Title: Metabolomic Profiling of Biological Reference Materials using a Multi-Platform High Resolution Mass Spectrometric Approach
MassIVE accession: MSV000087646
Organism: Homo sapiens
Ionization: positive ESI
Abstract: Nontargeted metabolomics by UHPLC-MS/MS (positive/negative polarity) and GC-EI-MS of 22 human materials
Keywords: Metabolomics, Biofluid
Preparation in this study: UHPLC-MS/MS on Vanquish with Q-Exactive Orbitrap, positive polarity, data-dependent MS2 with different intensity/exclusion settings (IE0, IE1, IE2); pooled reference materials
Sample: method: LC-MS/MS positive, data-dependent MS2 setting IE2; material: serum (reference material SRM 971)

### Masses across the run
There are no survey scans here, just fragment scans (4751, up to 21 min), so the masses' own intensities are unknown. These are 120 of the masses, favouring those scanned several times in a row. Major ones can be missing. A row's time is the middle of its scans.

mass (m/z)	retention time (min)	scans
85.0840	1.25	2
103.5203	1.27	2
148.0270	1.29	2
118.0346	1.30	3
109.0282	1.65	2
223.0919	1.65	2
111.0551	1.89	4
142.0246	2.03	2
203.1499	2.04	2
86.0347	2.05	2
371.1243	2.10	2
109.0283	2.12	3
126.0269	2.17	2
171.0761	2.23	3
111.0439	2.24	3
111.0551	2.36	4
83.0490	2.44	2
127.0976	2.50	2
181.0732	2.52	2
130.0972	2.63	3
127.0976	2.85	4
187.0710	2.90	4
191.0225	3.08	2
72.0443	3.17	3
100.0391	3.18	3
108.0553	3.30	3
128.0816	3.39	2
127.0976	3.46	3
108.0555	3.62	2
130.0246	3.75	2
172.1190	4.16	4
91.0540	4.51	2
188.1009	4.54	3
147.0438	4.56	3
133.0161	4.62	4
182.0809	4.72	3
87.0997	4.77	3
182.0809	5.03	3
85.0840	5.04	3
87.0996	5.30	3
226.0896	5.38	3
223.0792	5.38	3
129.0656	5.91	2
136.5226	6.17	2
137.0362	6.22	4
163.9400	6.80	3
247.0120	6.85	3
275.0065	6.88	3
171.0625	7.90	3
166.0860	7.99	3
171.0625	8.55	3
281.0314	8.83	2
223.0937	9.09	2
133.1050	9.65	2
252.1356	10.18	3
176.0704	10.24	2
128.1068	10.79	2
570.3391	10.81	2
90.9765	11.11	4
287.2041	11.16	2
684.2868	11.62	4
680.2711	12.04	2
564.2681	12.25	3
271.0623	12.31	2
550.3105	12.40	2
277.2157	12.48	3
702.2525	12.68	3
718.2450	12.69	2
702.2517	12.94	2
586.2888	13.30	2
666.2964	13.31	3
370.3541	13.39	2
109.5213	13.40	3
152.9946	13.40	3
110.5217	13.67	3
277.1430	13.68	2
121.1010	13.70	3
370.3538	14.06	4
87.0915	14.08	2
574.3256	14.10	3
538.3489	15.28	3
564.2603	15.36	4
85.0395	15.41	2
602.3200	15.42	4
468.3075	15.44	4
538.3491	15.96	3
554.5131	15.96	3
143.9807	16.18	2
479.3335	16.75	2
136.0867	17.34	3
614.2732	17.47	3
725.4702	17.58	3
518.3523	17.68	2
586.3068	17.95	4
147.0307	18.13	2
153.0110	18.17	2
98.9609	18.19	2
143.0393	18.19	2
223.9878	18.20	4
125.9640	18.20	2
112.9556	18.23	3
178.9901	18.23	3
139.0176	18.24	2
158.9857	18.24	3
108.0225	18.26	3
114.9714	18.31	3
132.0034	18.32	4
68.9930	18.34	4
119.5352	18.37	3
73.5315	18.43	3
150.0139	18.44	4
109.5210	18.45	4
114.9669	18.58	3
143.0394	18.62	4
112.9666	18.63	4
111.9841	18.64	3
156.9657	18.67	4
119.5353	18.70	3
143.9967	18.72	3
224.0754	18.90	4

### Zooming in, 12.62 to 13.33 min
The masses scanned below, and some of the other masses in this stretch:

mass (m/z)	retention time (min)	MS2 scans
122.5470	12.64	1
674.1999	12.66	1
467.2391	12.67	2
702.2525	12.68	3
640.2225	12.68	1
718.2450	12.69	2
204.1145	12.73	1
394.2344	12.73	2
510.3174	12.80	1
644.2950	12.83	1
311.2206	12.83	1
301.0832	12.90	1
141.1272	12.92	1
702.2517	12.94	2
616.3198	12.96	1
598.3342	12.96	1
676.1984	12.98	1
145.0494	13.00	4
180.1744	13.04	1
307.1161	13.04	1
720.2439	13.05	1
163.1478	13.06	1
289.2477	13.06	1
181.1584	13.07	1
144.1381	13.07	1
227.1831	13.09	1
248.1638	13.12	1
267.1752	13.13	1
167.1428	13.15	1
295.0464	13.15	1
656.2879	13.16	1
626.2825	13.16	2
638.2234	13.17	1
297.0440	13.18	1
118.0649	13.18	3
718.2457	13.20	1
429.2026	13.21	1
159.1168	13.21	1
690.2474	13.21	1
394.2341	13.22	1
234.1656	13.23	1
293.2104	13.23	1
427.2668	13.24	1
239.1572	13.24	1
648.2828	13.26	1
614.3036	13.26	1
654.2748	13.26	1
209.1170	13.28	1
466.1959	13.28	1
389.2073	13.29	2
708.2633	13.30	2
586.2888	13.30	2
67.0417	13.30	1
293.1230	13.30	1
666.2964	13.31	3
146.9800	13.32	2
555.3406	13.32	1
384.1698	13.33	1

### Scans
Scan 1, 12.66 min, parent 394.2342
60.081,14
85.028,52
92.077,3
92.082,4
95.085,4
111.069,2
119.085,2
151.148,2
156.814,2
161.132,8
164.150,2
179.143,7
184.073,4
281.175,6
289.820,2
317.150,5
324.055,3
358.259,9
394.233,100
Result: By mass alone: 161.132 C12H17+, 95.085 C7H11+, 85.028 C4H5O2+, 60.081 C3H10N+.

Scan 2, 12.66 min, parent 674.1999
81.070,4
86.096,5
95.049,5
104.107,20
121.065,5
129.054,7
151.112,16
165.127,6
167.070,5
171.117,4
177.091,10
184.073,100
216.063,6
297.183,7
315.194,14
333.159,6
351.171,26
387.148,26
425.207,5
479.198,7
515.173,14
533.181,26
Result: Neutral losses: C2H8NO4P to 533.181. By mass alone: 165.127 C11H17O+, 151.112 C10H15O+, 129.054 C6H9O3+, 121.065 C8H9O+, 104.107 C5H14NO+, 95.049 C6H7O+, 86.096 C5H12N+.

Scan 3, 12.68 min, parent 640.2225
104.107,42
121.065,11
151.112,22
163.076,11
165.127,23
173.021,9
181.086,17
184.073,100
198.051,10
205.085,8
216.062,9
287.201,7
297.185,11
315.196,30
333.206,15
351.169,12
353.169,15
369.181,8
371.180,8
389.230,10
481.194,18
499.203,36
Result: Neutral losses: C2H8NO4P to 499.203. By mass alone: 165.127 C11H17O+, 151.112 C10H15O+, 121.065 C8H9O+, 104.107 C5H14NO+.

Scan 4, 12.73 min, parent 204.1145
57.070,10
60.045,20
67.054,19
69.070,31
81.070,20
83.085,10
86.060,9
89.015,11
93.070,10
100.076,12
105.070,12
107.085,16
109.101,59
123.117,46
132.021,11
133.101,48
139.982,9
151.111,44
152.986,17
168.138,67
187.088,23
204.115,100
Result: Tentative composition C10H19ClNO+.
Peak formulas, by exact mass:
  m/z 57.070 C4H9+
  m/z 60.045 C2H6NO+
  m/z 67.054 C5H7+
  m/z 69.070 C5H9+
  m/z 81.070 C6H9+
  m/z 83.085 C6H11+
  m/z 86.060 C4H8NO+
  m/z 89.015 C4H6Cl+
  m/z 93.070 C7H9+
  m/z 100.076 C5H10NO+
  m/z 105.070 C8H9+
  m/z 107.085 C8H11+
  m/z 109.101 C8H13+
  m/z 123.117 C9H15+
  m/z 132.021 C5H7ClNO+
  m/z 168.138 C10H18NO+
  m/z 187.088 C10H16ClO+
  m/z 204.115 precursor

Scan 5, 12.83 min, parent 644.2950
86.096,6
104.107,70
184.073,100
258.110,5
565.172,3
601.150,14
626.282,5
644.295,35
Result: By mass alone: 104.107 C5H14NO+, 86.096 C5H12N+.

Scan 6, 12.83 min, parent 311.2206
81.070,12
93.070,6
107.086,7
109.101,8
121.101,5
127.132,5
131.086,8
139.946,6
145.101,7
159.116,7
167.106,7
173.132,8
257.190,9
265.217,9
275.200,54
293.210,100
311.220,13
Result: Composition C18H31O4+; not identified further.
Peak formulas, by exact mass:
  m/z 81.070 C6H9+
  m/z 93.070 C7H9+
  m/z 107.086 C8H11+
  m/z 109.101 C8H13+
  m/z 121.101 C9H13+
  m/z 131.086 C10H11+
  m/z 145.101 C11H13+
  m/z 159.116 C12H15+
  m/z 167.106 C10H15O2+
  m/z 257.190 C18H25O+
  m/z 265.217 C17H29O2+
  m/z 275.200 C18H27O2+
  m/z 293.210 C18H29O3+
  m/z 311.220 precursor

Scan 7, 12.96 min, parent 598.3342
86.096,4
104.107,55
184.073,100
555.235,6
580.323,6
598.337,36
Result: Ranked ion formulas (unconfirmed): C27H53NO11P+, score 0.54; C32H49NNaO8+, score 0.35; C29H53KNO9+, score 0.09. Top candidate: [M+H]+ of C27H52NO11P. Under C27H53NO11P+: assigned ions: 580.323 C27H51NO10P+, 184.073 C5H15NO4P+, 104.107 C5H14NO+.

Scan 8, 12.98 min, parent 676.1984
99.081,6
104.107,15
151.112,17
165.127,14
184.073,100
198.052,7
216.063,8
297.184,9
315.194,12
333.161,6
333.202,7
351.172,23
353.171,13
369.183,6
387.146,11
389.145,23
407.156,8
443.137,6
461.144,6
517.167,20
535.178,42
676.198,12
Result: Neutral losses: C2H8NO4P to 535.178. By mass alone: 165.127 C11H17O+, 151.112 C10H15O+, 104.107 C5H14NO+, 99.081 C6H11O+. Ranked ion formulas (unconfirmed): C33H35NNaO13+, score 0.19.

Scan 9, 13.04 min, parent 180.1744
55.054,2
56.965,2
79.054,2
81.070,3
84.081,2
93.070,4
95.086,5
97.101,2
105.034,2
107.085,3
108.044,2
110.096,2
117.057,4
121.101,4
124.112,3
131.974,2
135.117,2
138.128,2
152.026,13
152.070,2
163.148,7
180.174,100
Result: Ion C12H22N+, likely [M+H]+ of C12H21N; structure open.
Peak formulas, by exact mass:
  m/z 55.054 C4H7+
  m/z 79.054 C6H7+
  m/z 81.070 C6H9+
  m/z 84.081 C5H10N+
  m/z 93.070 C7H9+
  m/z 95.086 C7H11+
  m/z 97.101 C7H13+
  m/z 107.085 C8H11+
  m/z 110.096 C7H12N+
  m/z 121.101 C9H13+
  m/z 124.112 C8H14N+
  m/z 135.117 C10H15+
  m/z 138.128 C9H16N+
  m/z 163.148 C12H19+
  m/z 180.174 precursor
Structure candidates for C12H21N [M+H]+, most likely first:
  rimantadine, CC(N)C12CC3CC(CC(C3)C1)C2, p=0.35
  Memantine, CC12CC3CC(C)(C1)CC(N)(C3)C2, p=0.07
  1-[(2R)-2-tricyclo[5.2.1.02,6]decanyl]ethanamine, CC(N)C12CCCC1C1CCC2C1, p=0.05
  none of these, p=0.53

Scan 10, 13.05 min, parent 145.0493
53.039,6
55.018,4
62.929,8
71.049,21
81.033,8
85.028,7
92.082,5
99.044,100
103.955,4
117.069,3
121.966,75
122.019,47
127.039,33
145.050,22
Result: Composition C6H9O4+; not identified further.
Peak formulas, by exact mass:
  m/z 53.039 C4H5+
  m/z 71.049 C4H7O+
  m/z 81.033 C5H5O+
  m/z 85.028 C4H5O2+
  m/z 99.044 C5H7O2+
  m/z 127.039 C6H7O3+
  m/z 145.050 precursor

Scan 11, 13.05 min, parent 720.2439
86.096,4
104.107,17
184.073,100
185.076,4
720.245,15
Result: By mass alone: 104.107 C5H14NO+.

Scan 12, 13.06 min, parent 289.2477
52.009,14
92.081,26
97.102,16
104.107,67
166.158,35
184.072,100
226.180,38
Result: By mass alone: 104.107 C5H14NO+, 97.102 C7H13+.

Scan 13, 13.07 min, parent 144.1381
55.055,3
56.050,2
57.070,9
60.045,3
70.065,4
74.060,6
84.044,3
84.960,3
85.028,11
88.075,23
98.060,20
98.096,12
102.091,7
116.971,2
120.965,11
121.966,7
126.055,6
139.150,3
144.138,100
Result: Ion C8H18NO+, likely [M+H]+ of C8H17NO; structure open.
Peak formulas, by exact mass:
  m/z 55.055 C4H7+
  m/z 56.050 C3H6N+
  m/z 57.070 C4H9+
  m/z 60.045 C2H6NO+
  m/z 70.065 C4H8N+
  m/z 74.060 C3H8NO+
  m/z 88.075 C4H10NO+
  m/z 98.096 C6H12N+
  m/z 102.091 C5H12NO+
  m/z 144.138 precursor
Structure candidates for C8H17NO [M+H]+, most likely first:
  Octanamide, CCCCCCCC(N)=O, p=0.49
  none of these, p=0.51

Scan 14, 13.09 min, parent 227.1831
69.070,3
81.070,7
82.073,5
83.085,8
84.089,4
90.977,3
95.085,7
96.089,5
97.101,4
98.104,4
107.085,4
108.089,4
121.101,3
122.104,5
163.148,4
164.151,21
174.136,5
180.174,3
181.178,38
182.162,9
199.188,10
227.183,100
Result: Composition C13H24NO2+; not identified further. What was isolated is the M+1 isotope of that ion.

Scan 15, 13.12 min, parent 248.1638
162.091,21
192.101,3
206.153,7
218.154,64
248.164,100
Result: Composition C15H22NO2+; not identified further.
Peak formulas, by exact mass:
  m/z 162.091 C10H12NO+
  m/z 206.153 C13H20NO+
  m/z 218.154 C14H20NO+
  m/z 248.164 precursor

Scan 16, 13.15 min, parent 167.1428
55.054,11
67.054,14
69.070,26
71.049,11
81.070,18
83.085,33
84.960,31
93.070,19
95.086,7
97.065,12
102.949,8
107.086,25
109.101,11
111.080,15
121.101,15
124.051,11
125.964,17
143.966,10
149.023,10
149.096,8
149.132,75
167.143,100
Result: Composition C11H19O+; not identified further.
Peak formulas, by exact mass:
  m/z 55.054 C4H7+
  m/z 67.054 C5H7+
  m/z 69.070 C5H9+
  m/z 71.049 C4H7O+
  m/z 81.070 C6H9+
  m/z 83.085 C6H11+
  m/z 93.070 C7H9+
  m/z 95.086 C7H11+
  m/z 97.065 C6H9O+
  m/z 107.086 C8H11+
  m/z 109.101 C8H13+
  m/z 111.080 C7H11O+
  m/z 121.101 C9H13+
  m/z 149.132 C11H17+
  m/z 167.143 precursor

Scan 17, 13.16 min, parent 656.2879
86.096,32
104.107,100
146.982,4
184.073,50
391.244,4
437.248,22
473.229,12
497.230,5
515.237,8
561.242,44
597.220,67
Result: By mass alone: 104.107 C5H14NO+, 86.096 C5H12N+.

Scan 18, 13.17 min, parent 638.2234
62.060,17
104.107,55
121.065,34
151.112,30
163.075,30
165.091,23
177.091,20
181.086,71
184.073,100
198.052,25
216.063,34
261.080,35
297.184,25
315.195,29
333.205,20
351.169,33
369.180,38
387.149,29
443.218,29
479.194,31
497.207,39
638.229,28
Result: Neutral losses: C2H8NO4P to 497.207. By mass alone: 151.112 C10H15O+, 121.065 C8H9O+, 104.107 C5H14NO+, 62.060 C2H8NO+.

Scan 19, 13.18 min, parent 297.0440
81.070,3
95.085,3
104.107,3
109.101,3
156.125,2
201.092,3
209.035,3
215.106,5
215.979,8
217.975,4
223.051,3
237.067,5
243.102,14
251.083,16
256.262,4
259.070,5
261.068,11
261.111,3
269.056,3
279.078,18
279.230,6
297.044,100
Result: Neutral losses: HCl to 261.068. By mass alone: 95.085 C7H11+, 81.070 C6H9+.

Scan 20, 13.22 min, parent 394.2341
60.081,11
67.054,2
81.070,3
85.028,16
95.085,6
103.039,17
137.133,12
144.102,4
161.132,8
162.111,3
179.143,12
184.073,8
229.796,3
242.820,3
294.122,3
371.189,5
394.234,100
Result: By mass alone: 161.132 C12H17+, 144.102 C7H14NO2+, 137.133 C10H17+, 103.039 C4H7O3+, 95.085 C7H11+, 85.028 C4H5O2+, 81.070 C6H9+, 67.054 C5H7+, 60.081 C3H10N+. Ranked ion formulas (unconfirmed): C18H37NO6P+, score 0.44.

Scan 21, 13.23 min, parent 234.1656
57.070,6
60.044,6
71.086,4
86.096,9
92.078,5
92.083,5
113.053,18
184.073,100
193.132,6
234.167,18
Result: By mass alone: 57.070 C4H9+.

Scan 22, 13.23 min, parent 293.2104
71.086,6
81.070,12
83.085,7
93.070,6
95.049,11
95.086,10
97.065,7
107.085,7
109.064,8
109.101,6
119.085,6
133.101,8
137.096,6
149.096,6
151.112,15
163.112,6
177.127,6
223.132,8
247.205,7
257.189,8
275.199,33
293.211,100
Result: Composition C18H29O3+; not identified further.
Peak formulas, by exact mass:
  m/z 71.086 C5H11+
  m/z 81.070 C6H9+
  m/z 83.085 C6H11+
  m/z 93.070 C7H9+
  m/z 95.049 C6H7O+
  m/z 95.086 C7H11+
  m/z 97.065 C6H9O+
  m/z 107.085 C8H11+
  m/z 109.064 C7H9O+
  m/z 109.101 C8H13+
  m/z 119.085 C9H11+
  m/z 133.101 C10H13+
  m/z 137.096 C9H13O+
  m/z 149.096 C10H13O+
  m/z 151.112 C10H15O+
  m/z 163.112 C11H15O+
  m/z 177.127 C12H17O+
  m/z 223.132 C13H19O3+
  m/z 247.205 C17H27O+
  m/z 257.189 C18H25O+
  m/z 275.199 C18H27O2+
  m/z 293.211 precursor

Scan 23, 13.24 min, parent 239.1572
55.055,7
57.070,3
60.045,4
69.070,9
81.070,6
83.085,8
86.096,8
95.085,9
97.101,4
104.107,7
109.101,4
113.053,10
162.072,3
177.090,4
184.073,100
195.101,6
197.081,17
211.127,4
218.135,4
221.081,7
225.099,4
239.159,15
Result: By mass alone: 95.085 C7H11+, 86.096 C5H12N+, 83.085 C6H11+, 81.070 C6H9+, 69.070 C5H9+, 55.055 C4H7+.

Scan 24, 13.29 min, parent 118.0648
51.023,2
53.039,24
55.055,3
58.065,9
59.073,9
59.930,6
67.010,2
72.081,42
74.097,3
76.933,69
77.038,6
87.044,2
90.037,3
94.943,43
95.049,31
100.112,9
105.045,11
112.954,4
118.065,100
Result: Composition C8H8N+; not identified further.

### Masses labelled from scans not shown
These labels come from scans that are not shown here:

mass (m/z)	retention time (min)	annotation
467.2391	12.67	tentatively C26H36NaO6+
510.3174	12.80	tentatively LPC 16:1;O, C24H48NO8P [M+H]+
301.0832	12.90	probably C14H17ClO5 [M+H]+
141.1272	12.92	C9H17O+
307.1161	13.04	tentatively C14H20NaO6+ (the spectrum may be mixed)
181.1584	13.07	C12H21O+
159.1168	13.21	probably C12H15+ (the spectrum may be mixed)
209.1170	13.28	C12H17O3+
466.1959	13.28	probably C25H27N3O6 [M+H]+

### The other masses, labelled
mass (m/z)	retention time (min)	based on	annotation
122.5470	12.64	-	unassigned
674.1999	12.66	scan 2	unassigned
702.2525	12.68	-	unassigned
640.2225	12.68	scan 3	unassigned
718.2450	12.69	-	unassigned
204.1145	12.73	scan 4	tentatively C10H19ClNO+
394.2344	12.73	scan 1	unassigned
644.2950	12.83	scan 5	unassigned
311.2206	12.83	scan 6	C18H31O4+
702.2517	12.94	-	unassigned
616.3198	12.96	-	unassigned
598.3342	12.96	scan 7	unassigned
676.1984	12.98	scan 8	unassigned
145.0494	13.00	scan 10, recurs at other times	C6H9O4+ (perhaps background, or a peak's tail)
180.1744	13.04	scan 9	probably C12H21N [M+H]+
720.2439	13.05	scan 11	unassigned
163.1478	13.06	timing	probably [M+H-NH3]+ of the molecule that gives 180.1744 (C12H21N)
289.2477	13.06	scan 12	unassigned
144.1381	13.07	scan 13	probably C8H17NO [M+H]+
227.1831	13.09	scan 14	perhaps an isotope peak of C13H24NO2+
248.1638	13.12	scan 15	C15H22NO2+
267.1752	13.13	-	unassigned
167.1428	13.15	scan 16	C11H19O+
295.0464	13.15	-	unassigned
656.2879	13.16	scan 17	unassigned
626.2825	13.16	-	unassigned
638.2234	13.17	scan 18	unassigned
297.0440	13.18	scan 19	unassigned
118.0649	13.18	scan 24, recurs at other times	probably C8H8N+ (perhaps background, or a peak's tail)
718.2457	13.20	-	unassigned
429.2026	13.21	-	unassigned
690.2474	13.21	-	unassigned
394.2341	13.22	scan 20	unassigned
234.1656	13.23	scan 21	unassigned
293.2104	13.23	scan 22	C18H29O3+
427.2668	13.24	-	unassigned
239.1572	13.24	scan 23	unassigned
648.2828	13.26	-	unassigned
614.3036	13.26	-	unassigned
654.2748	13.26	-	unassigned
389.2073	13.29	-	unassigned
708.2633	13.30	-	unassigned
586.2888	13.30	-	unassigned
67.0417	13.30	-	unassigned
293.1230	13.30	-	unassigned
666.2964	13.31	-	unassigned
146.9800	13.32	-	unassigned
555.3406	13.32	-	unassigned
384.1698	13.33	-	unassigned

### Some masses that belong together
- At 13.04 min, 2 masses probably come from one molecule, C12H21N: 180.1744 [M+H]+ and 163.1478 [M+H-NH3]+.